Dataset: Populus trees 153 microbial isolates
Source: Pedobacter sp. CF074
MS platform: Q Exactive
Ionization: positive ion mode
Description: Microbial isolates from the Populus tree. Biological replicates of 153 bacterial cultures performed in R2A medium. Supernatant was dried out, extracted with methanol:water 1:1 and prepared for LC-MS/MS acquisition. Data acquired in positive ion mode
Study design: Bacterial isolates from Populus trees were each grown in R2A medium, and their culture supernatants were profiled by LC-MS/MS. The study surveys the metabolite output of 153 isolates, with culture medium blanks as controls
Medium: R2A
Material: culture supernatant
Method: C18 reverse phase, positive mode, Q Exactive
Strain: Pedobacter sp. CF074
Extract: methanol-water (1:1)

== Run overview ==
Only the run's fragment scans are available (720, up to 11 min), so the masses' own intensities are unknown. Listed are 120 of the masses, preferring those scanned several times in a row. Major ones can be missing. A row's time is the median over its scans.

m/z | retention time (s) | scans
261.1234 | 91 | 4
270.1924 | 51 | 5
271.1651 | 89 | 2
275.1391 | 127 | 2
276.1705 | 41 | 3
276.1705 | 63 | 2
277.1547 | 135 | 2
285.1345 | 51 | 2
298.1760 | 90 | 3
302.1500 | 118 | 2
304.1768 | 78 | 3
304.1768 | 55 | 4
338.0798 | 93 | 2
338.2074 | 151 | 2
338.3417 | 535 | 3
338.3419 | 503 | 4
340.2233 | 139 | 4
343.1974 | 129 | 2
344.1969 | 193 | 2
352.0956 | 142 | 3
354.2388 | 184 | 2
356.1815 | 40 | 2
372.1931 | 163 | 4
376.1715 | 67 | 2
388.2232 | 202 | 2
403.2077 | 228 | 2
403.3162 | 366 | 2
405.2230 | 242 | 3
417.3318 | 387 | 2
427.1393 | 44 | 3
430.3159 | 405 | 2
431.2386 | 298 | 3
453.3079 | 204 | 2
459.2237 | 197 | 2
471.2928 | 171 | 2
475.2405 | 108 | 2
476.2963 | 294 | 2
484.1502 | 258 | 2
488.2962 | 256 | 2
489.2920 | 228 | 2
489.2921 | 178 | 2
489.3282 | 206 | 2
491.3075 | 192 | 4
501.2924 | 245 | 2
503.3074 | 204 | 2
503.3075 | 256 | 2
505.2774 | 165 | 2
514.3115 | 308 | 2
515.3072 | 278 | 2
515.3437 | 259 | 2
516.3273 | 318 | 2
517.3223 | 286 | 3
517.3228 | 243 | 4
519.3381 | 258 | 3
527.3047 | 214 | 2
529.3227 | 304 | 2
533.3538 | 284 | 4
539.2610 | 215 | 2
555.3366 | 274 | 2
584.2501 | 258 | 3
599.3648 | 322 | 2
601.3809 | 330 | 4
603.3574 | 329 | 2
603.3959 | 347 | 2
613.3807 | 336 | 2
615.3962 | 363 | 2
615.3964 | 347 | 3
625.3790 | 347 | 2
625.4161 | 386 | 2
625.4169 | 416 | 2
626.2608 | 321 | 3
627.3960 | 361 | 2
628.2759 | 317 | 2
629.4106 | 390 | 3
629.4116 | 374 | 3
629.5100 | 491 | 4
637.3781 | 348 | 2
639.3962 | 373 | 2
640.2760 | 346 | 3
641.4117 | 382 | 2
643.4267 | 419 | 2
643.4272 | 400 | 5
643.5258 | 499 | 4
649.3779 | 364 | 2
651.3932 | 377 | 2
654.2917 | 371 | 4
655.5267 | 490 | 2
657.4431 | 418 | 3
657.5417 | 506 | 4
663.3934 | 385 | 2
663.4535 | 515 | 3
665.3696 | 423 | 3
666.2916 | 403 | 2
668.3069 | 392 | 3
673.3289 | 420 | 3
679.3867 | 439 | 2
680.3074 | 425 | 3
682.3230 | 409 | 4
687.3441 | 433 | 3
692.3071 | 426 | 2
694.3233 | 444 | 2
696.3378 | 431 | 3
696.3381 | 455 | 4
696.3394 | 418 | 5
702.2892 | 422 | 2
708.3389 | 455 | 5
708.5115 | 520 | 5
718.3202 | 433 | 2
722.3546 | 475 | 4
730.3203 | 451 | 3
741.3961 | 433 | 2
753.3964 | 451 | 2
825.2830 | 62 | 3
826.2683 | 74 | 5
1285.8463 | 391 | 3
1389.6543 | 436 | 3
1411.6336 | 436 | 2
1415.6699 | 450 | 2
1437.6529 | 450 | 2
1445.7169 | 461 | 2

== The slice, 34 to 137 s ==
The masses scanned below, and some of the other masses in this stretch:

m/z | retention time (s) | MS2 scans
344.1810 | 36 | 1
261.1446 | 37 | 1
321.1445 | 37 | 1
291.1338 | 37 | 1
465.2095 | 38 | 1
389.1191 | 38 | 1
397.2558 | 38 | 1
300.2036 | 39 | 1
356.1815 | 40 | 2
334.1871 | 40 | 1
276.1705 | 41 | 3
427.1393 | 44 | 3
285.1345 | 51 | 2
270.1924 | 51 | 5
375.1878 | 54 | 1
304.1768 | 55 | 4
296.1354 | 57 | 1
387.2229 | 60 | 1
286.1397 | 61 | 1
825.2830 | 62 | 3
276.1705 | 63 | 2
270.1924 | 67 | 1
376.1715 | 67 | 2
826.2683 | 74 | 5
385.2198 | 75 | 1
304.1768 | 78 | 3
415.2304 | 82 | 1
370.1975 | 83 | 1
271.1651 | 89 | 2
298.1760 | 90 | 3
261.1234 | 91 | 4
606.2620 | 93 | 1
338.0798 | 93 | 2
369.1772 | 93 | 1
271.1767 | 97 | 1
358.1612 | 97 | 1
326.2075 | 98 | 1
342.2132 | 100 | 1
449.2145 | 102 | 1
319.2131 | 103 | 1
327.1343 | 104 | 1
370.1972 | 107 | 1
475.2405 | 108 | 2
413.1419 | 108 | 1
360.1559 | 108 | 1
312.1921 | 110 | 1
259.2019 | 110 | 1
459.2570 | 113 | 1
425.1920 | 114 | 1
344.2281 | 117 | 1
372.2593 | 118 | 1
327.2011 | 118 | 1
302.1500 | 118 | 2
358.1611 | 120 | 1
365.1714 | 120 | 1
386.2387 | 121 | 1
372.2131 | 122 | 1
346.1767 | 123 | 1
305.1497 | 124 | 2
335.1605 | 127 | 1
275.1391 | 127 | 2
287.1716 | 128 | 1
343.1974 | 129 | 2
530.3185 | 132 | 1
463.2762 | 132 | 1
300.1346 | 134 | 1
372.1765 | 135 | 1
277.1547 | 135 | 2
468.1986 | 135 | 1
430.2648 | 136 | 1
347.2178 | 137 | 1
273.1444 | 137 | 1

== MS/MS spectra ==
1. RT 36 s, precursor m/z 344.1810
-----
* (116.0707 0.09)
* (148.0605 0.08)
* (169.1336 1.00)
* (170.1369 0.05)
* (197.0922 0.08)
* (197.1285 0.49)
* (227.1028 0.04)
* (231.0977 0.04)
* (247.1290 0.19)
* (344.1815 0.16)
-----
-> Tentatively Pro-Val-Glu, CC(C)C(NC(=O)C1CCCN1)C(=O)NC(CCC(=O)O)C(=O)O or a related isomer (C15H25N3O6, [M+H]+). Estimated probability 0.51.
Peak formulas, by exact mass: 116.0707 = C5H10NO2+ | 148.0605 = C5H10NO4+ (loss of C10H16N2O2) | 169.1336 = C9H17N2O+ (loss of C6H9NO5) | 197.0922 = C9H13N2O3+ (loss of C6H13NO3) | 197.1285 = C10H17N2O2+ (loss of C5H9NO4) | 227.1028 = C10H15N2O4+ (loss of C5H11NO2) | 231.0977 = C9H15N2O5+ (loss of C6H11NO) | 247.1290 = C10H19N2O5+ (loss of C5H7NO) | 344.1815 = C15H26N3O6+ (precursor)

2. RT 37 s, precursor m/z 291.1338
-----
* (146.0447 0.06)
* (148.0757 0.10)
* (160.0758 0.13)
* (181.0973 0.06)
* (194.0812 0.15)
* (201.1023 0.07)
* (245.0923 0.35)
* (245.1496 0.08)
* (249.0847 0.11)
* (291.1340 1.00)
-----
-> Likely formula C15H18N2O4 ([M+H]+, ion C15H19N2O4+). Estimated probability 0.78.
Ranked candidates for C15H18N2O4 [M+H]+: 43% 2-(butanoylamino)-3-(5-hydroxy-1H-indol-3-yl)propanoic acid, CCCC(=O)NC(Cc1c[nH]c2ccc(O)cc12)C(=O)O | 57% other
Peak formulas, by exact mass: 146.0447 = C5H8NO4+ (loss of C10H11N) | 148.0757 = C9H10NO+ (loss of C6H9NO3) | 160.0758 = C10H10NO+ (loss of C5H9NO3) | 181.0973 = C9H13N2O2+ (loss of C6H6O2) | 194.0812 = C10H12NO3+ (loss of C5H7NO) | 201.1023 = C12H13N2O+ (loss of C3H6O3) | 245.0923 = C13H13N2O3+ (loss of C2H6O) | 291.1340 = C15H19N2O4+ (precursor)

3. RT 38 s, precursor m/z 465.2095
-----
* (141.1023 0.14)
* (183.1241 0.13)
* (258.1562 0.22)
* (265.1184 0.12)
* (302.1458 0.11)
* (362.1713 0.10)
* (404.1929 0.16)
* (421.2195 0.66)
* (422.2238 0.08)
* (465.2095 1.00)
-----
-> Likely formula C20H28N6O7 ([M+H]+, ion C20H29N6O7+). Estimated probability 0.89.
Peak formulas, by exact mass: 141.1023 = C7H13N2O+ | 183.1241 = C8H15N4O+ | 258.1562 = C10H20N5O3+ | 265.1184 = C13H17N2O4+ | 302.1458 = C11H20N5O5+ (loss of C9H9NO2) | 362.1713 = C18H24N3O5+ (loss of C2H5N3O2) | 404.1929 = C19H26N5O5+ (loss of CH3NO2) | 421.2195 = C19H29N6O5+ (loss of CO2) | 465.2095 = C20H29N6O7+ (precursor)

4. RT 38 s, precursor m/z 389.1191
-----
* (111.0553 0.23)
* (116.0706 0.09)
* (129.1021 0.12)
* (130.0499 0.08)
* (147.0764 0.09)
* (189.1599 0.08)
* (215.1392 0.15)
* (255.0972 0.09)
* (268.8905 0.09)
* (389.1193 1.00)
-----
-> Likely formula C15H20N2O10 ([M+H]+, ion C15H21N2O10+). This scan alone may not settle the call. Estimated probability 0.73.
Peak formulas, by exact mass: 111.0553 = C5H7N2O+ | 116.0706 = C5H10NO2+ | 129.1021 = C6H13N2O+ | 130.0499 = C5H8NO3+ | 147.0764 = C5H11N2O3+ | 255.0972 = C11H15N2O5+ (loss of C4H6O5) | 389.1193 = C15H21N2O10+ (precursor)

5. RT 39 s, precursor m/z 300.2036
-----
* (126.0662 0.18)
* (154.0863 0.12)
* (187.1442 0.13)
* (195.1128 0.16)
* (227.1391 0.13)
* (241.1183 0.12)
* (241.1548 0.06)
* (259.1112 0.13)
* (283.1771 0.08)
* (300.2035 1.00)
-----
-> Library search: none. Formula candidates: C13H26N5O3+ 0.77. Top candidate: [M+H]+ of C13H25N5O3. If C13H26N5O3+: fragments: 283.1771 C13H23N4O3+, 241.1548 C12H21N2O3+, 227.1391 C11H19N2O3+, 195.1128 C10H15N2O2+, 187.1442 C9H19N2O2+, 154.0863 C8H12NO2+, 126.0662 C5H8N3O+. Neutral losses: NH3 to 283.1771.

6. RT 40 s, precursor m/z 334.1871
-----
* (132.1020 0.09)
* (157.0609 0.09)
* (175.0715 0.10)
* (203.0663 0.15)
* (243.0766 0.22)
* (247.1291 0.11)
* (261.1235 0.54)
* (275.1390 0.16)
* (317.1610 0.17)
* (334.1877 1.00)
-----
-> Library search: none. Formula candidates: C16H24N5O3+ 0.31. Neutral losses: NH3 to 317.1610. Low-mass fragments fit 157.0609 C6H9N2O3+, 132.1020 C6H14NO2+.

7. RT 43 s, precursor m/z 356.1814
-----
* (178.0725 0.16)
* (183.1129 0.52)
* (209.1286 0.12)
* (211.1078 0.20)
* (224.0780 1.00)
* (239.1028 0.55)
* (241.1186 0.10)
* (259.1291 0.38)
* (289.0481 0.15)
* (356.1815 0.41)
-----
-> Likely formula C16H25N3O6 ([M+H]+, ion C16H26N3O6+). Estimated probability 0.98.
Peak formulas, by exact mass: 183.1129 = C9H15N2O2+ (loss of C7H11NO4) | 209.1286 = C11H17N2O2+ (loss of C5H9NO4) | 211.1078 = C10H15N2O3+ (loss of C6H11NO3) | 239.1028 = C11H15N2O4+ (loss of C5H11NO2) | 241.1186 = C11H17N2O4+ (loss of C5H9NO2) | 259.1291 = C11H19N2O5+ (loss of C5H7NO) | 356.1815 = C16H26N3O6+ (precursor)

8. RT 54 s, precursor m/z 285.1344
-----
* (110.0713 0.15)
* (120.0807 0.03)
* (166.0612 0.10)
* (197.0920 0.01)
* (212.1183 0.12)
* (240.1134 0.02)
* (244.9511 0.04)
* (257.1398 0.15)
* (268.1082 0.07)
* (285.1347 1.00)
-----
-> Tentatively CYCLO(-HIS-PHE), O=C1NC(Cc2cnc[nH]2)C(=O)NC1Cc1ccccc1 or a related isomer (C15H16N4O2, [M+H]+). Estimated probability 0.65. Class: Carboxylic acids and derivatives.
Peak formulas, by exact mass: 110.0713 = C5H8N3+ (loss of C10H9NO2) | 120.0807 = C8H10N+ (loss of C7H7N3O2) | 166.0612 = C7H8N3O2+ (loss of C8H9N) | 212.1183 = C13H14N3+ (loss of C2H3NO2) | 240.1134 = C14H14N3O+ (loss of CH3NO) | 257.1398 = C14H17N4O+ (loss of CO) | 268.1082 = C15H14N3O2+ (loss of NH3) | 285.1347 = C15H17N4O2+ (precursor)

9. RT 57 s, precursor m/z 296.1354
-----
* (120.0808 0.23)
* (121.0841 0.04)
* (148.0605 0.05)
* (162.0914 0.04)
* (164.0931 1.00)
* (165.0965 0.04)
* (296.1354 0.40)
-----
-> Likely formula C12H17N5O4 ([M+H]+, ion C12H18N5O4+). Estimated probability 0.98. Class: Purine nucleosides.
Ranked candidates for C12H17N5O4 [M+H]+: 16% N6,N6-Dimethyladenosine, CN(C)c1ncnc2c1ncn2C1OC(CO)C(O)C1O | 3% n6-ethyladenosine, CCNc1ncnc2c1ncn2C1OC(CO)C(O)C1O | 81% other
Peak formulas, by exact mass: 120.0808 = C8H10N+ (loss of C4H8N4O4) | 148.0605 = C5H10NO4+ (loss of C7H8N4) | 164.0931 = C7H10N5+ (loss of C5H8O4) | 296.1354 = C12H18N5O4+ (precursor)

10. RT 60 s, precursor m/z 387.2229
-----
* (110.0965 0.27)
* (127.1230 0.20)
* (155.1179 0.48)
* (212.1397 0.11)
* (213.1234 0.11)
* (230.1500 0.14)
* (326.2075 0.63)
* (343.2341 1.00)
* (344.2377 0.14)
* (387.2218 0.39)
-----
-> Likely formula C17H30N4O6 ([M+H]+, ion C17H31N4O6+). This scan alone may not settle the call. Estimated probability 0.76.
Peak formulas, by exact mass: 110.0965 = C7H12N+ | 127.1230 = C7H15N2+ | 155.1179 = C8H15N2O+ | 212.1397 = C10H18N3O2+ (loss of C7H13NO4) | 213.1234 = C10H17N2O3+ (loss of C7H14N2O3) | 230.1500 = C10H20N3O3+ (loss of C7H11NO3) | 326.2075 = C16H28N3O4+ (loss of CH3NO2) | 343.2341 = C16H31N4O4+ (loss of CO2) | 387.2218 = C17H31N4O6+ (precursor)

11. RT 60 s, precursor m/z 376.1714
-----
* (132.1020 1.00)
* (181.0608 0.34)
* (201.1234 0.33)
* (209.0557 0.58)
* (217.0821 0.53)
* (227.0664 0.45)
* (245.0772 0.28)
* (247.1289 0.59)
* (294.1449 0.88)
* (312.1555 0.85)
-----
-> Tentatively Asp-Glu-Ile, CCC(C)C(NC(=O)C(CCC(=O)O)NC(=O)C(N)CC(=O)O)C(=O)O or a related isomer (C15H25N3O8, [M+H]+). Estimated probability 0.50.
Peak formulas, by exact mass: 132.1020 = C6H14NO2+ | 181.0608 = C8H9N2O3+ (loss of C7H17NO5) | 201.1234 = C9H17N2O3+ (loss of C6H9NO5) | 217.0821 = C8H13N2O5+ (loss of C7H13NO3) | 227.0664 = C9H11N2O5+ (loss of C6H15NO3) | 245.0772 = C9H13N2O6+ (loss of C6H13NO2) | 247.1289 = C10H19N2O5+ (loss of C5H7NO3) | 294.1449 = C14H20N3O4+ | 312.1555 = C14H22N3O5+ (loss of CH2O2 + H2O)

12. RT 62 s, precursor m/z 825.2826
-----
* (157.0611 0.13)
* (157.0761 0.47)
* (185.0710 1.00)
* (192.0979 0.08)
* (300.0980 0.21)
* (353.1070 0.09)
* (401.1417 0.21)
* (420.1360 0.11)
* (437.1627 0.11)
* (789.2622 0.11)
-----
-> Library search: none. Formula: undetermined. Neutral losses: 2 H2O to 789.2622. Low-mass fragments fit 157.0761 C10H9N2+, 157.0611 C6H9N2O3+.

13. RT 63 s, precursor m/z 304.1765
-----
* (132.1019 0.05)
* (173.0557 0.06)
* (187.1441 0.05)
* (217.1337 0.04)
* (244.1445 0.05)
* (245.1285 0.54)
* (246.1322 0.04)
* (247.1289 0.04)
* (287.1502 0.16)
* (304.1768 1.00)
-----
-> Tentatively N=C(N)NCCCC1NC(=O)C(Cc2ccccc2)NC1=O or a related isomer (C15H21N5O2, [M+H]+). Estimated probability 0.64. Class: Carboxylic acids and derivatives.
Peak formulas, by exact mass: 132.1019 = C6H14NO2+ (loss of C9H8N4) | 187.1441 = C9H19N2O2+ (loss of C6H3N3) | 217.1337 = C13H17N2O+ (loss of C2H5N3O) | 244.1445 = C14H18N3O+ (loss of CH4N2O) | 245.1285 = C14H17N2O2+ (loss of CH5N3) | 287.1502 = C15H19N4O2+ (loss of NH3) | 304.1768 = C15H22N5O2+ (precursor)

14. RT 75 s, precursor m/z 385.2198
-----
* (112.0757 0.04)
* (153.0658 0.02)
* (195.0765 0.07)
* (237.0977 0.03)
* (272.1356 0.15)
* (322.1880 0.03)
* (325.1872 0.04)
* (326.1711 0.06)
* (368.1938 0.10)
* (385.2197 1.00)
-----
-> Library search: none. Formula: undetermined. Neutral losses: NH3 to 368.1938. Low-mass fragments fit 153.0658 C7H9N2O2+, 112.0757 C6H10NO+.

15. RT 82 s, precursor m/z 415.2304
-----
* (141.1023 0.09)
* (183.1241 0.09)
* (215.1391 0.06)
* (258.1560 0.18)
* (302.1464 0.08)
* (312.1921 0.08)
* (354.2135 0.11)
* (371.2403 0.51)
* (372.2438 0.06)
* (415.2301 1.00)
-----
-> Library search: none. Formula candidates: C17H31N6O6+ 0.60. Top candidate: [M+H]+ of C17H30N6O6. If C17H31N6O6+: fragment formulas: 371.2403 C16H31N6O4+, 354.2135 C16H28N5O4+, 312.1921 C15H26N3O4+, 302.1464 C11H20N5O5+, 258.1560 C10H20N5O3+, 215.1391 C10H19N2O3+, 183.1241 C8H15N4O+, 141.1023 C7H13N2O+. Neutral losses: CO2 to 371.2403.

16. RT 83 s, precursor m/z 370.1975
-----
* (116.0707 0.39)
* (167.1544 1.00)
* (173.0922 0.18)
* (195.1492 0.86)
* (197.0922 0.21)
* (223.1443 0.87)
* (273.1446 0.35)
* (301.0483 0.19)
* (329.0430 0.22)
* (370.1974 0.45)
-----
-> Best ion formula, uncertain: C17H28N3O6+. Estimated probability 0.61.
Peak formulas, by exact mass: 116.0707 = C5H10NO2+ | 167.1544 = C10H19N2+ | 173.0922 = C7H13N2O3+ (loss of C10H15NO3) | 195.1492 = C11H19N2O+ (loss of C6H9NO5) | 197.0922 = C9H13N2O3+ (loss of C8H15NO3) | 223.1443 = C12H19N2O2+ (loss of C5H9NO4) | 273.1446 = C12H21N2O5+ (loss of C5H7NO) | 370.1974 = C17H28N3O6+ (precursor)

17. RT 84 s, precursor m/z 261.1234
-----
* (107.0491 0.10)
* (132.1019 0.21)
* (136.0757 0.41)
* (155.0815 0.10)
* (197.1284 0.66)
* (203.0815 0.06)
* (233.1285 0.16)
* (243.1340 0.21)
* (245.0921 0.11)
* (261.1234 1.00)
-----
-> Ion formula C14H17N2O3+; adduct and structure open.

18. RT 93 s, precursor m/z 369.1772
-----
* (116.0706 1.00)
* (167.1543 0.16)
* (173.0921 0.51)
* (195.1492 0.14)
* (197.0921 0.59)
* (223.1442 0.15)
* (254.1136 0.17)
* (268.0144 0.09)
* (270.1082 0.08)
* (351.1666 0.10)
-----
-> Best ion formula, uncertain: C16H25N4O6+. Estimated probability 0.85.
Peak formulas, by exact mass: 116.0706 = C5H10NO2+ | 167.1543 = C10H19N2+ | 173.0921 = C7H13N2O3+ (loss of C9H12N2O3) | 195.1492 = C11H19N2O+ (loss of C5H6N2O5) | 197.0921 = C9H13N2O3+ (loss of C7H12N2O3) | 223.1442 = C12H19N2O2+ (loss of C4H6N2O4) | 254.1136 = C11H16N3O4+ (loss of C5H9NO2) | 270.1082 = C11H16N3O5+ (loss of C5H9NO) | 351.1666 = C16H23N4O5+ (loss of H2O)

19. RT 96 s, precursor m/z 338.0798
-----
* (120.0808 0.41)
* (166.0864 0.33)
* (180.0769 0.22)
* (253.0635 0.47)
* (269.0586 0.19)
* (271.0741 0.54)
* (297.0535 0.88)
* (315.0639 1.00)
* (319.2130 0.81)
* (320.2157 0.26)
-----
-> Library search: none. Formula: undetermined. Low-mass fragments fit 120.0808 C8H10N+. Often a marker: 120.0808 (phenylalanine immonium); isomers are possible.

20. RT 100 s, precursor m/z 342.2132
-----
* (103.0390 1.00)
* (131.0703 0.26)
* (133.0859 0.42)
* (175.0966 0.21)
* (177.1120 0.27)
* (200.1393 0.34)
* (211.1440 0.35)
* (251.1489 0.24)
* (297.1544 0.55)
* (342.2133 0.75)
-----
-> Ion formula C15H28N5O4+; adduct and structure open. This scan alone may not settle the call. Estimated probability 0.91.
Peak formulas, by exact mass: 103.0390 = C4H7O3+ | 131.0703 = C6H11O3+ | 175.0966 = C8H15O4+ (loss of C7H13N5) | 200.1393 = C9H18N3O2+ (loss of C6H10N2O2) | 211.1440 = C11H19N2O2+ (loss of C4H9N3O2) | 342.2133 = C15H28N5O4+ (precursor)

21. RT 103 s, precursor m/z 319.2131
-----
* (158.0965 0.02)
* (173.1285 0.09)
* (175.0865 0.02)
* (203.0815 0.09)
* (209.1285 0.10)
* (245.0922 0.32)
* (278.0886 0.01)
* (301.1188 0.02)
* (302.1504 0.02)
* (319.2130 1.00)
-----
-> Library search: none. Formula: undetermined. Low-mass fragments fit 173.1285 C8H17N2O2+, 158.0965 C11H12N+.

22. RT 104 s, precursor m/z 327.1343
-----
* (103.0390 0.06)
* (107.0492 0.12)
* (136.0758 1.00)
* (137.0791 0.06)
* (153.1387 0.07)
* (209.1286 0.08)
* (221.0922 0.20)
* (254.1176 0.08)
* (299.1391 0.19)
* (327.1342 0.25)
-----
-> Tentatively O=C1NC(Cc2ccc(O)cc2)C(=O)NC1Cc1ccc(O)cc1 or a related isomer (C18H18N2O4, [M+H]+). Estimated probability 0.68.
Peak formulas, by exact mass: 103.0390 = C4H7O3+ | 107.0492 = C7H7O+ | 136.0758 = C8H10NO+ (loss of C10H9NO3) | 221.0922 = C11H13N2O3+ (loss of C7H6O) | 254.1176 = C16H16NO2+ (loss of C2H3NO2) | 299.1391 = C17H19N2O3+ (loss of CO) | 327.1342 = C18H19N2O4+ (precursor)

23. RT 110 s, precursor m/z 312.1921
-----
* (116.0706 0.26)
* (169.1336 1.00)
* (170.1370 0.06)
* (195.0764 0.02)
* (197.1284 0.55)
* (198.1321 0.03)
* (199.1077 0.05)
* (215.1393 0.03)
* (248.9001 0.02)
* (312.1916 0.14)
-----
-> Tentatively Pro-Val-Pro, CC(C)C(NC(=O)C1CCCN1)C(=O)N1CCCC1C(=O)O or a related isomer (C15H25N3O4, [M+H]+). Estimated probability 0.52. Class: Carboxylic acids and derivatives.
Ranked candidates for C15H25N3O4 [M+H]+: 30% Pro-Val-Pro, CC(C)C(NC(=O)C1CCCN1)C(=O)N1CCCC1C(=O)O | 11% Val-pro-pro, CC(C)C(N)C(=O)N1CCCC1C(=O)N1CCCC1C(=O)O | 59% other
Peak formulas, by exact mass: 116.0706 = C5H10NO2+ (loss of C10H16N2O2) | 169.1336 = C9H17N2O+ (loss of C6H9NO3) | 197.1284 = C10H17N2O2+ (loss of C5H9NO2) | 199.1077 = C9H15N2O3+ (loss of C6H11NO) | 312.1916 = C15H26N3O4+ (precursor)

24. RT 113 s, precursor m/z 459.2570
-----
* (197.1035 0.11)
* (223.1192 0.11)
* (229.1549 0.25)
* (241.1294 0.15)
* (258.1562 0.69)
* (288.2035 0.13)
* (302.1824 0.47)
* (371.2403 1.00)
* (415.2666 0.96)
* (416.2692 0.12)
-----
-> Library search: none. Formula: undetermined. Neutral losses: CO2 to 415.2666.

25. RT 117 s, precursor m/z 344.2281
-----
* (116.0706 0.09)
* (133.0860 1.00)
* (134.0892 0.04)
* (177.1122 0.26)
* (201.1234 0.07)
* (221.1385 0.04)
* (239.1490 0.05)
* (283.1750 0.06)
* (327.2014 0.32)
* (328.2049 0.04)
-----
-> [M+NH4]+ of C14H30O8, probably heptaethylene glycol, OCCOCCOCCOCCOCCOCCOCCO. Estimated probability 0.80. Class: Organooxygen compounds.
Ranked candidates for C14H30O8 [M+NH4]+: 80% heptaethylene glycol, OCCOCCOCCOCCOCCOCCOCCO | 20% other
Peak formulas, by exact mass: 133.0860 = C6H13O3+ | 177.1122 = C8H17O4+ | 239.1490 = C10H23O6+ (loss of C4H11NO2) | 283.1750 = C12H27O7+ (loss of C2H7NO) | 327.2014 = C14H31O8+ (loss of NH3)

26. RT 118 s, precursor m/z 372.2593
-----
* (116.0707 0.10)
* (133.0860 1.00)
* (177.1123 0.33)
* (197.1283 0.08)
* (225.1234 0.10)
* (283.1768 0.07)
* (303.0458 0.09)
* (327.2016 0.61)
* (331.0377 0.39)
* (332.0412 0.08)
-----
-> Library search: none. Formula: undetermined. Neutral losses: C2H7N to 327.2016. Low-mass fragments fit 133.0860 C6H13O3+, 116.0707 C5H10NO2+. Often a marker: 133.0860 (polyethylene glycol unit); isomers are possible.

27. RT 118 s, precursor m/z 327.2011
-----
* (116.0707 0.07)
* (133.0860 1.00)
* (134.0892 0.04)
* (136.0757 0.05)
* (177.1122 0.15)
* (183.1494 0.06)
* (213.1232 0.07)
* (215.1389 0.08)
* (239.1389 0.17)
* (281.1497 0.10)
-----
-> Comes out with scan 25, and the two masses fit one molecule, C14H30O8, as [M+NH4]+ there and [M+H]+ here. Tentatively heptaethylene glycol, OCCOCCOCCOCCOCCOCCOCCO (C14H30O8, [M+H]+). Estimated probability 0.62. Class: Organooxygen compounds.
Ranked candidates for C14H30O8 [M+H]+: 62% heptaethylene glycol, OCCOCCOCCOCCOCCOCCOCCO | 38% other
Peak formulas, by exact mass: 133.0860 = C6H13O3+ (loss of C8H18O5) | 177.1122 = C8H17O4+ (loss of C6H14O4)

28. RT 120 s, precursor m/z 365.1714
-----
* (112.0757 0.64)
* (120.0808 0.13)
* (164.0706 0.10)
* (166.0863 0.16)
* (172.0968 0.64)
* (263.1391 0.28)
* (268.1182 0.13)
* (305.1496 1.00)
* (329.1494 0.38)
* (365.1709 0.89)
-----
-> Best ion formula, uncertain: C18H25N2O6+. This scan alone may not settle the call. Estimated probability 0.75.
Peak formulas, by exact mass: 112.0757 = C6H10NO+ | 120.0808 = C8H10N+ | 164.0706 = C9H10NO2+ | 166.0863 = C9H12NO2+ (loss of C9H13NO4) | 172.0968 = C8H14NO3+ (loss of C10H11NO3) | 263.1391 = C14H19N2O3+ (loss of C4H6O3) | 268.1182 = C13H18NO5+ (loss of C5H7NO) | 305.1496 = C16H21N2O4+ (loss of C2H4O2) | 329.1494 = C18H21N2O4+ (loss of 2 H2O) | 365.1709 = C18H25N2O6+ (precursor)

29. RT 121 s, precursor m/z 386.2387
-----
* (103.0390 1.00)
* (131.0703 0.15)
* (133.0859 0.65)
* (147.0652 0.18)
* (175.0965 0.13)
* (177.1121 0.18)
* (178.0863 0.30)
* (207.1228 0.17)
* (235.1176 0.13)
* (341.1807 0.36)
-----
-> Best ion formula, uncertain: C16H36NO9+. Estimated probability 0.75.
Peak formulas, by exact mass: 103.0390 = C4H7O3+ | 131.0703 = C6H11O3+ | 133.0859 = C6H13O3+ | 147.0652 = C6H11O4+ | 175.0965 = C8H15O4+ | 177.1121 = C8H17O4+ | 178.0863 = C10H12NO2+ | 207.1228 = C9H19O5+ (loss of C7H17NO4) | 341.1807 = C14H29O9+ (loss of C2H7N)

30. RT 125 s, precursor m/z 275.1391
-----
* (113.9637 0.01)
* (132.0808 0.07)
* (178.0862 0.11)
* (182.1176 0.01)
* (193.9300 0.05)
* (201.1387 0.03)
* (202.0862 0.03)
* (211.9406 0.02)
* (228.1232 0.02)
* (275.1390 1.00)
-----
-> Likely formula C15H18N2O3 ([M+H]+, ion C15H19N2O3+). Estimated probability 0.78. Class: Carboxylic acids and derivatives.
Peak formulas, by exact mass: 132.0808 = C9H10N+ (loss of C6H9NO3) | 178.0862 = C10H12NO2+ (loss of C5H7NO) | 182.1176 = C10H16NO2+ (loss of C5H3NO) | 201.1387 = C13H17N2+ (loss of C2H2O3) | 202.0862 = C12H12NO2+ (loss of C3H7NO) | 275.1390 = C15H19N2O3+ (precursor)

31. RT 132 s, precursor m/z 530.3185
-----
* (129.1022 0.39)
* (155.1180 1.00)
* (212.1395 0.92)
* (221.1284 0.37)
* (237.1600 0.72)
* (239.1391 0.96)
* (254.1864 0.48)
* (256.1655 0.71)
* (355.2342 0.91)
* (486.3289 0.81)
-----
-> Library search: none. Formula candidates: C24H44N5O8+ 0.11. Neutral losses: CO2 to 486.3289. Low-mass fragments fit 155.1180 C8H15N2O+, 129.1022 C6H13N2O+.

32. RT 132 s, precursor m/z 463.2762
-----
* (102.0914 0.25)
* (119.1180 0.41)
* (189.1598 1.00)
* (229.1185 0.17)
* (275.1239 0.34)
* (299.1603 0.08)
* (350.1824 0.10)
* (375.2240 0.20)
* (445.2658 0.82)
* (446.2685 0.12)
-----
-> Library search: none. Formula candidates: C20H39N4O8+ 0.82. Top candidate: [M+H]+ of C20H38N4O8. If C20H39N4O8+: fragments: 445.2658 C20H37N4O7+, 375.2240 C16H31N4O6+, 350.1824 C15H28NO8+, 299.1603 C14H23N2O5+, 275.1239 C11H19N2O6+, 229.1185 C10H17N2O4+, 189.1598 C9H21N2O2+, 119.1180 C5H15N2O+, 102.0914 C5H12NO+. Neutral losses: H2O to 445.2658.

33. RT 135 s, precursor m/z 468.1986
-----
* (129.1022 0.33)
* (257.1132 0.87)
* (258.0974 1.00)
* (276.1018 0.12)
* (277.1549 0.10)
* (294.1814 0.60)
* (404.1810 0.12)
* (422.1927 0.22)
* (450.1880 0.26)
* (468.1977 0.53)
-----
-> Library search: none. Formula candidates: C21H30N3O9+ 0.73. Top candidate: [M+H]+ of C21H29N3O9. If C21H30N3O9+: assigned ions: 450.1880 C21H28N3O8+, 422.1927 C20H28N3O7+, 404.1810 C20H26N3O6+, 294.1814 C15H24N3O3+, 277.1549 C15H21N2O3+, 276.1018 C18H14NO2+, 258.0974 C11H16NO6+, 257.1132 C11H17N2O5+, 129.1022 C6H13N2O+. Neutral losses: H2O to 450.1880, CH2O2 to 422.1927.

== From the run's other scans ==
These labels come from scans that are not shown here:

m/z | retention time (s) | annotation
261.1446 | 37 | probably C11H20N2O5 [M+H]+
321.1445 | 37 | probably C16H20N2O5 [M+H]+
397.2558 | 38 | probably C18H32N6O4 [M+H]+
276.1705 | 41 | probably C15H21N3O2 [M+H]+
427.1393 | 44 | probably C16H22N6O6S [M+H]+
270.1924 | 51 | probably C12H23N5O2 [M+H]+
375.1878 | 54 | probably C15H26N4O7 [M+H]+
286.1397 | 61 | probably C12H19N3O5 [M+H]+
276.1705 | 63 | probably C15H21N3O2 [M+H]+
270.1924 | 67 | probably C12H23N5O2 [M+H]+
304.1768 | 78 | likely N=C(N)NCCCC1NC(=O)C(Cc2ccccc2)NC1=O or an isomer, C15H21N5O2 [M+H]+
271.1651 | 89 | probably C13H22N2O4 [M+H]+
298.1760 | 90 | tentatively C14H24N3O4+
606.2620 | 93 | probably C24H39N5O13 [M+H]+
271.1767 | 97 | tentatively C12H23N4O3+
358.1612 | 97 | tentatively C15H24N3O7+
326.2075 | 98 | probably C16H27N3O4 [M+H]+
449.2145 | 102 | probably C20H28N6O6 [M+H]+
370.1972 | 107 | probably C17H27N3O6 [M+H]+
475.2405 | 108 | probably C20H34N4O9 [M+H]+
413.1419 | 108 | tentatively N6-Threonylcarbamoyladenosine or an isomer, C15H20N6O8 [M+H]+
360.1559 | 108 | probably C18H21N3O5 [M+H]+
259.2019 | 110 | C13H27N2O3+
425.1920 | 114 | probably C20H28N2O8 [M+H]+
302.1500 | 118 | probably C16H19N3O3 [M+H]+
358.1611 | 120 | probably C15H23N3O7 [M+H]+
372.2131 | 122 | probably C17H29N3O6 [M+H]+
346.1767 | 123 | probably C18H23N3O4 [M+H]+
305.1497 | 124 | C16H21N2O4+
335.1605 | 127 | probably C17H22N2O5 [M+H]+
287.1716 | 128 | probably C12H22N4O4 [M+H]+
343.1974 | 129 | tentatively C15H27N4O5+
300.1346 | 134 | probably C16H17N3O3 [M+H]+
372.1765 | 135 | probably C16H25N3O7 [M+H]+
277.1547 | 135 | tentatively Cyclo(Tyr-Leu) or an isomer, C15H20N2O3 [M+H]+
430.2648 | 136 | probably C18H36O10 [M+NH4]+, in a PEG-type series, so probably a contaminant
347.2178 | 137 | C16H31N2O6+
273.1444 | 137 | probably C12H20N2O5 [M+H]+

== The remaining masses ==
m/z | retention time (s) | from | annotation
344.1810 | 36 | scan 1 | tentatively Pro-Val-Glu or an isomer, C15H25N3O6 [M+H]+
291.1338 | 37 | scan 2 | probably C15H18N2O4 [M+H]+
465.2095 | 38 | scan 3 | probably C20H28N6O7 [M+H]+
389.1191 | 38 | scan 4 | probably C15H20N2O10 [M+H]+
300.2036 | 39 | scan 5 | unknown
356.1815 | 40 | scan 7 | probably C16H25N3O6 [M+H]+
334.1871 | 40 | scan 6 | unknown
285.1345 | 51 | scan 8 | tentatively CYCLO(-HIS-PHE) or an isomer, C15H16N4O2 [M+H]+
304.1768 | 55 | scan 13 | tentatively N=C(N)NCCCC1NC(=O)C(Cc2ccccc2)NC1=O or an isomer, C15H21N5O2 [M+H]+
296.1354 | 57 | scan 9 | probably C12H17N5O4 [M+H]+
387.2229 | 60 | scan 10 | probably C17H30N4O6 [M+H]+
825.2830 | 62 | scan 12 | unknown
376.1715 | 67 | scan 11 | tentatively Asp-Glu-Ile or an isomer, C15H25N3O8 [M+H]+
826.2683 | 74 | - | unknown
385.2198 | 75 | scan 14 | unknown
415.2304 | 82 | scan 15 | unknown
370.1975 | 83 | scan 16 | tentatively C17H28N3O6+
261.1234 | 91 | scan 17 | probably C14H17N2O3+
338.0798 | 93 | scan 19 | unknown
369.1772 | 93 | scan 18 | tentatively C16H25N4O6+
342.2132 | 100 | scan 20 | probably C15H28N5O4+
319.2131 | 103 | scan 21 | unknown
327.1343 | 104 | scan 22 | tentatively O=C1NC(Cc2ccc(O)cc2)C(=O)NC1Cc1ccc(O)cc1 or an isomer, C18H18N2O4 [M+H]+
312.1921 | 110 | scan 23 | tentatively Pro-Val-Pro or an isomer, C15H25N3O4 [M+H]+
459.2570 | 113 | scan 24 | unknown
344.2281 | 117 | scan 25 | likely heptaethylene glycol, C14H30O8 [M+NH4]+, usually a lab contaminant
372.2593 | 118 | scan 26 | unknown
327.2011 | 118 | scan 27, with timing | probably [M+H]+ of the molecule that gives 344.2281 (likely heptaethylene glycol), usually a lab contaminant
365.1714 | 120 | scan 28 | tentatively C18H25N2O6+
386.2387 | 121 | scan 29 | tentatively C16H36NO9+, in a PEG-type series, so probably a contaminant
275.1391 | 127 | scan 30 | probably C15H18N2O3 [M+H]+
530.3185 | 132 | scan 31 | unknown
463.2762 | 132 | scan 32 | unknown
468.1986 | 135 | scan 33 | unknown

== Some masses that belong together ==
- At 117 s, 2 masses probably come from one molecule, likely heptaethylene glycol (C14H30O8), usually a lab contaminant: 344.2281 [M+NH4]+ and 327.2011 [M+H]+.